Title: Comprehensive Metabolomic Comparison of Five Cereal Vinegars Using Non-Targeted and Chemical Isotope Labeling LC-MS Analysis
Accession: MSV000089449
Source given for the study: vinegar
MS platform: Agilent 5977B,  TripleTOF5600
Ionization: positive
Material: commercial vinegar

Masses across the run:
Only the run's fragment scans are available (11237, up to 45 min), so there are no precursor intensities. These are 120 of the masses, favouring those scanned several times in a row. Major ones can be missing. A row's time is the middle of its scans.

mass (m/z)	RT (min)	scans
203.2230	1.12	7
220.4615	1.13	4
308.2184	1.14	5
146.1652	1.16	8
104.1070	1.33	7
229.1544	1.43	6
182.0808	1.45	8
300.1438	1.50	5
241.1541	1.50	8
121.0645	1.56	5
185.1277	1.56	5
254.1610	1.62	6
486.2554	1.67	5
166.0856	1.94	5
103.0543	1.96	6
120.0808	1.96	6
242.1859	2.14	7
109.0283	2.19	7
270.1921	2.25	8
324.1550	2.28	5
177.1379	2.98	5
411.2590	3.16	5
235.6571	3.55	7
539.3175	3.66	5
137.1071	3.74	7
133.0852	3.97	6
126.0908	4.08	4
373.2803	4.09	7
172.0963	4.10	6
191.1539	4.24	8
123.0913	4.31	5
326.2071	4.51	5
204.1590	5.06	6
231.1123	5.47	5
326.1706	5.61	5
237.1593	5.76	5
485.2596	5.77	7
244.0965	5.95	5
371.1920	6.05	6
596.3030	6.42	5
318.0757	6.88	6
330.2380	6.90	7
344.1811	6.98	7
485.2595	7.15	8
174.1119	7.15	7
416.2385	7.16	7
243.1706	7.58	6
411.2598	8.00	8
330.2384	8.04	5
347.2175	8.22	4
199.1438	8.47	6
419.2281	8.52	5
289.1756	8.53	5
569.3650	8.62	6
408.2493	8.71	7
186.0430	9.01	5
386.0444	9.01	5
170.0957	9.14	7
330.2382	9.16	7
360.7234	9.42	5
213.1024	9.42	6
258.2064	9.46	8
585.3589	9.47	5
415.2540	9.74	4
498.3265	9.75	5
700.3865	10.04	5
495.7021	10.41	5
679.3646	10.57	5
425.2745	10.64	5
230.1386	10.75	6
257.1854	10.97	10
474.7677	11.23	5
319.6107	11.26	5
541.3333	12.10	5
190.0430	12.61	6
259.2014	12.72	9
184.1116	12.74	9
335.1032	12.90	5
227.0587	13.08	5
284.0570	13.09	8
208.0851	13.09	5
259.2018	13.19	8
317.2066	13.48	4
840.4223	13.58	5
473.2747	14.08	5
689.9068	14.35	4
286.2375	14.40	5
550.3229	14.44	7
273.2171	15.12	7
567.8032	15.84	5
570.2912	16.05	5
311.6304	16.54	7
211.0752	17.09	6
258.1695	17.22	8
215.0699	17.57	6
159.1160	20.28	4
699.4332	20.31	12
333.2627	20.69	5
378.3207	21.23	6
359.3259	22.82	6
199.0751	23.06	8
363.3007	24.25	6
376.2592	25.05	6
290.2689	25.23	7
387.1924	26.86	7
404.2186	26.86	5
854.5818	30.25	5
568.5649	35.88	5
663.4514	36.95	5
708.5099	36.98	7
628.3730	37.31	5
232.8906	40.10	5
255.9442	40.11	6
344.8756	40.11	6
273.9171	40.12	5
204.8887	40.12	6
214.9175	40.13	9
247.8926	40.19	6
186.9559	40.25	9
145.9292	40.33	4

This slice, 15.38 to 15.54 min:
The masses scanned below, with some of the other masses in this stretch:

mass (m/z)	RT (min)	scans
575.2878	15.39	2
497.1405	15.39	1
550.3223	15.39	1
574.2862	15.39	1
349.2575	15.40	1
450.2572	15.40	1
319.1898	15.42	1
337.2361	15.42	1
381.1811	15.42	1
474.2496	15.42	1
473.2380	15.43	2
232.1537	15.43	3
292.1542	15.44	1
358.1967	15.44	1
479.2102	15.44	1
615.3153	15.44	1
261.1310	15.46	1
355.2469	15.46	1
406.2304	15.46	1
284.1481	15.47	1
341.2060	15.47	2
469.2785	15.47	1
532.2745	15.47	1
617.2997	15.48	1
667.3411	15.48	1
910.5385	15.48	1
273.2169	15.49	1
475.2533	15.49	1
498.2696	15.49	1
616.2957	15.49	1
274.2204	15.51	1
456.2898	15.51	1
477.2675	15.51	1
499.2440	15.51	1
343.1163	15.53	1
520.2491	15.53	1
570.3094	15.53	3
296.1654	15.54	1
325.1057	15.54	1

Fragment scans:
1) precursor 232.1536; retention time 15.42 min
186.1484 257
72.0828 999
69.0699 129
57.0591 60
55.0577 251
Ion formula C11H22NO4+; adduct and structure open. This scan alone may not settle the call. Much of the strong signal is not assigned to this ion.

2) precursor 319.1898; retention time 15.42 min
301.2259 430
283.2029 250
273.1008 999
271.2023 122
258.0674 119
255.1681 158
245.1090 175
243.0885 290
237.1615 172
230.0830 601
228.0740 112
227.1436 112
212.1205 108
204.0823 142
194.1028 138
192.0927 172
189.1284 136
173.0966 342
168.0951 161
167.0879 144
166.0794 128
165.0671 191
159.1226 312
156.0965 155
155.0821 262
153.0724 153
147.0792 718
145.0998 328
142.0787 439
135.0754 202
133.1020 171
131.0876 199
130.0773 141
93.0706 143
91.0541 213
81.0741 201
Best ion formula, uncertain: C19H27O4+. Much of the strong signal is not assigned to this ion.

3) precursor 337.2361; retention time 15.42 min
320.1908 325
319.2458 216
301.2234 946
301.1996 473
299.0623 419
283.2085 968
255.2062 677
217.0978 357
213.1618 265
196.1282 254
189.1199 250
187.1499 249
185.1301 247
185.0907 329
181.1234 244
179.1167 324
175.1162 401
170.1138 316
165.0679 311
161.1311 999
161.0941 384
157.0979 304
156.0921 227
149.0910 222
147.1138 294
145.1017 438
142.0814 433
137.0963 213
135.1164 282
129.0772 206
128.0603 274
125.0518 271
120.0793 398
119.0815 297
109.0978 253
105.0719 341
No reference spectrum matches. Formula: undetermined. Small ions: 145.1017 C11H13+, 135.1164 C10H15+, 119.0815 C4H11N2O2+.

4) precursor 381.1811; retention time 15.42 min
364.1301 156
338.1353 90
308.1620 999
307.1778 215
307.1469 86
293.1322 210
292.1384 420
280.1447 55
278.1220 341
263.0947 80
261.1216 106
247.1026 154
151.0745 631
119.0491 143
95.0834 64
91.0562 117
Best ion formula, uncertain: C22H25N2O4+. This scan alone may not settle the call.

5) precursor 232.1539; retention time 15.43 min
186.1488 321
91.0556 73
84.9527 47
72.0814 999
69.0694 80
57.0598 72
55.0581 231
Ion formula C11H22NO4+; adduct and structure open. Confidence 1.00. Likely class: Carboxylic acids and derivatives.
Assigned peaks: 186.1488 C10H20NO2+ (loss of CH2O2); 72.0814 C4H10N+; 69.0694 C5H9+

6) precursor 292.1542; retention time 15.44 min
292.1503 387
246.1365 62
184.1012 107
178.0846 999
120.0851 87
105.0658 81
Best ion formula, uncertain: C16H22NO4+.

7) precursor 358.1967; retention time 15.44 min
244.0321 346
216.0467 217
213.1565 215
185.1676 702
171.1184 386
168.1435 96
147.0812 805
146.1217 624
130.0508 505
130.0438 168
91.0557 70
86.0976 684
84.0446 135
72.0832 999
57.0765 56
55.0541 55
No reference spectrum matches. Formula: undetermined. Small ions: 130.0508 C5H8NO3+, 86.0976 C5H12N+, 84.0446 C4H6NO+, 55.0541 C4H7+. Commonly read as 86.0976 (leucine or isoleucine immonium), though other structures fit.

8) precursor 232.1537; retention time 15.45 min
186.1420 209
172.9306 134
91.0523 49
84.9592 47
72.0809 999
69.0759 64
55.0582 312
Ion formula C11H22NO4+; adduct and structure open. This scan alone may not settle the call. Confidence 0.98.
Assigned peaks: 72.0809 C4H10N+

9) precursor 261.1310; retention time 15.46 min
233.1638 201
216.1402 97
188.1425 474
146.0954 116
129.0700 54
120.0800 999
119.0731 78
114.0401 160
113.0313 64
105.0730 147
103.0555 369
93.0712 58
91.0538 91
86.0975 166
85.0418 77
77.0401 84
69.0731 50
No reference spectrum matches. Formula: undetermined. Small ions: 129.0700 C10H9+, 91.0538 C7H7+.

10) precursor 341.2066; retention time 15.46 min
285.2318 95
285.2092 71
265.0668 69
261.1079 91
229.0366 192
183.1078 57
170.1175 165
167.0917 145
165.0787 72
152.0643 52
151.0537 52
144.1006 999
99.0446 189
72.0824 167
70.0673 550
Best ion formula, uncertain: C20H30NaO3+. Another ion of the same compound would help confirm this. Much of the strong signal is not assigned to this ion.

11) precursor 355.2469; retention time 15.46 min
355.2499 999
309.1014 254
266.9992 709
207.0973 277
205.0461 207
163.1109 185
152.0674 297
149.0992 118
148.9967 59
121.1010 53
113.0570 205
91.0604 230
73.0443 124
Best ion formula, uncertain: C20H35O5+. Another ion of the same compound would help confirm this.

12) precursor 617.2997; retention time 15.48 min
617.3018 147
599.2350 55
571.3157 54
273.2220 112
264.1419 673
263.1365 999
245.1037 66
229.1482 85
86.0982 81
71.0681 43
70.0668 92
Likely formula C30H41N5O9 ([M+H]+, ion C30H42N5O9+). What was isolated is the M+1 isotope of that ion. Confidence 0.81.

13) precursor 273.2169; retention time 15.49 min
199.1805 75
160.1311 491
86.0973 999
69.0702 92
Likely formula C14H28N2O3 ([M+H]+, ion C14H29N2O3+). Confidence 0.99.
Assigned peaks: 199.1805 C11H23N2O+ (loss of C3H6O2); 86.0973 C5H12N+; 69.0702 C5H9+

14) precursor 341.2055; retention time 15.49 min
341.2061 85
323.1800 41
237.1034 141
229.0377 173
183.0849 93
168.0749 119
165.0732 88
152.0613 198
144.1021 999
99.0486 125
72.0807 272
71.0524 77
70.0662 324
Likely formula C17H28N2O5 ([M+H]+, ion C17H29N2O5+). Confidence 0.88.
Assigned peaks: 341.2061 C17H29N2O5+ (precursor); 152.0613 C12H8+•; 144.1021 C7H14NO2+; 72.0807 C4H10N+; 70.0662 C4H8N+

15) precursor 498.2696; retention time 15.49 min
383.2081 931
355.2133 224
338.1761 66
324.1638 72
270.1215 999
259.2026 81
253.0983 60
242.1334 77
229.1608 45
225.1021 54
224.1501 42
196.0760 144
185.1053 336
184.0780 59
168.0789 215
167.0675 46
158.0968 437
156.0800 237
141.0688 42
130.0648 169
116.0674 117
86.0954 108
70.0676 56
Likely formula C26H35N5O5 ([M+H]+, ion C26H36N5O5+). Confidence 0.95. Likely class: Polypeptides.
Assigned peaks: 383.2081 C21H27N4O3+; 355.2133 C20H27N4O2+; 338.1761 C21H24NO3+; 259.2026 C13H27N2O3+; 253.0983 C15H13N2O2+; 225.1021 C14H13N2O+; 196.0760 C13H10NO+; 168.0789 C9H12O3+•; 167.0675 C4H11N2O5+; 158.0968 C11H12N+; 156.0800 C11H10N+; 130.0648 C9H8N+

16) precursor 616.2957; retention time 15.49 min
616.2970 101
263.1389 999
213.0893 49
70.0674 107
Likely formula C30H41N5O9 ([M+H]+, ion C30H42N5O9+). Confidence 0.85.
Assigned peaks: 616.2970 C30H42N5O9+ (precursor); 263.1389 C14H19N2O3+

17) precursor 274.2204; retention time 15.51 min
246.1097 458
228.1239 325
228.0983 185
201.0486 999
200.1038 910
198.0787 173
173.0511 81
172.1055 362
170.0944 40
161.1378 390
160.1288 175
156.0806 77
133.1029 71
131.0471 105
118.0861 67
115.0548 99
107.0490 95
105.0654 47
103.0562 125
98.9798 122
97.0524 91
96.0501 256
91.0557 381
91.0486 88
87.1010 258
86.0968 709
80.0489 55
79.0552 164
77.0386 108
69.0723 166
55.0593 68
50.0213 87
Best ion formula, uncertain: C14H29N2O3+. What was isolated is the M+1 isotope of that ion.

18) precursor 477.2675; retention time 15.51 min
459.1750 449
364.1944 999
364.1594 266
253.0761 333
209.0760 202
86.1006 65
Ion formula C22H38N4NaO6+; adduct and structure open. Another ion of the same compound would help confirm this.

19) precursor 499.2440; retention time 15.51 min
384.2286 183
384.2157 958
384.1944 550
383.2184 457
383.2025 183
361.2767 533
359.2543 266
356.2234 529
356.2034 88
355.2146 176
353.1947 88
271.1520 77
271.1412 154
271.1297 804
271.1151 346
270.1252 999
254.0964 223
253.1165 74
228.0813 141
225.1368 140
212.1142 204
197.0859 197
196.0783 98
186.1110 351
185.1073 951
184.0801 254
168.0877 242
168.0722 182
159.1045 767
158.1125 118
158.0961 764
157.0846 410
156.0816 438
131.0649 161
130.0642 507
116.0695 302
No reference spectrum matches. Formula: undetermined. Small ions: 158.0961 C11H12N+, 156.0816 C11H10N+.

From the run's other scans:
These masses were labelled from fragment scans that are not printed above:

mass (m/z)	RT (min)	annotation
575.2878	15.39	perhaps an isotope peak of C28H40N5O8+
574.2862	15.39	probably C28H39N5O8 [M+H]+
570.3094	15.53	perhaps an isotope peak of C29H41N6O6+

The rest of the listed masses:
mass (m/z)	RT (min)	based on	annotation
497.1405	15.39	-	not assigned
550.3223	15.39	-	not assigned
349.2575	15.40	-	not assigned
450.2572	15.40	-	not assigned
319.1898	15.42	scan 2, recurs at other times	tentatively C19H27O4+ (the spectrum may be mixed) (perhaps background, or a peak's tail)
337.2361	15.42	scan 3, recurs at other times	not assigned (perhaps background, or a peak's tail)
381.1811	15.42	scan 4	tentatively C22H25N2O4+
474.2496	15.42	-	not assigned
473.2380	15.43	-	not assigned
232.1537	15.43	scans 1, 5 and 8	probably C11H22NO4+ (the spectrum may be mixed)
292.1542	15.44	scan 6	tentatively C16H22NO4+
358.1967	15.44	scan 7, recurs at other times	not assigned (perhaps background, or a peak's tail)
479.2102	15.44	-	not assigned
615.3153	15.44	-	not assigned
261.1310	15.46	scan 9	not assigned
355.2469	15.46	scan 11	tentatively C20H35O5+
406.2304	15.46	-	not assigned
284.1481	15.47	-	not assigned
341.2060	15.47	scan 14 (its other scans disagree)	probably C17H28N2O5 [M+H]+
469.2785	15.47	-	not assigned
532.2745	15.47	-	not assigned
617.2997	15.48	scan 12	perhaps an isotope peak of C30H42N5O9+
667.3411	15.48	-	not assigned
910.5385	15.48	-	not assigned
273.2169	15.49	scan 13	probably C14H28N2O3 [M+H]+
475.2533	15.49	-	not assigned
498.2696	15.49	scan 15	probably C26H35N5O5 [M+H]+
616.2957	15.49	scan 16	probably C30H41N5O9 [M+H]+
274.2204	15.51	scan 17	perhaps an isotope peak of C14H29N2O3+
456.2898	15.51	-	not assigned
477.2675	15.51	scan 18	probably C22H38N4NaO6+
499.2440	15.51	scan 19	not assigned
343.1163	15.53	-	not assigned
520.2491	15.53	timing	probably [M+Na]+ of the molecule that gives 498.2696 (C26H35N5O5)
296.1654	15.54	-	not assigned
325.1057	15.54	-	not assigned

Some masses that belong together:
- At 15.49 min, 2 masses probably come from one molecule, C26H35N5O5: 498.2696 [M+H]+ and 520.2491 [M+Na]+.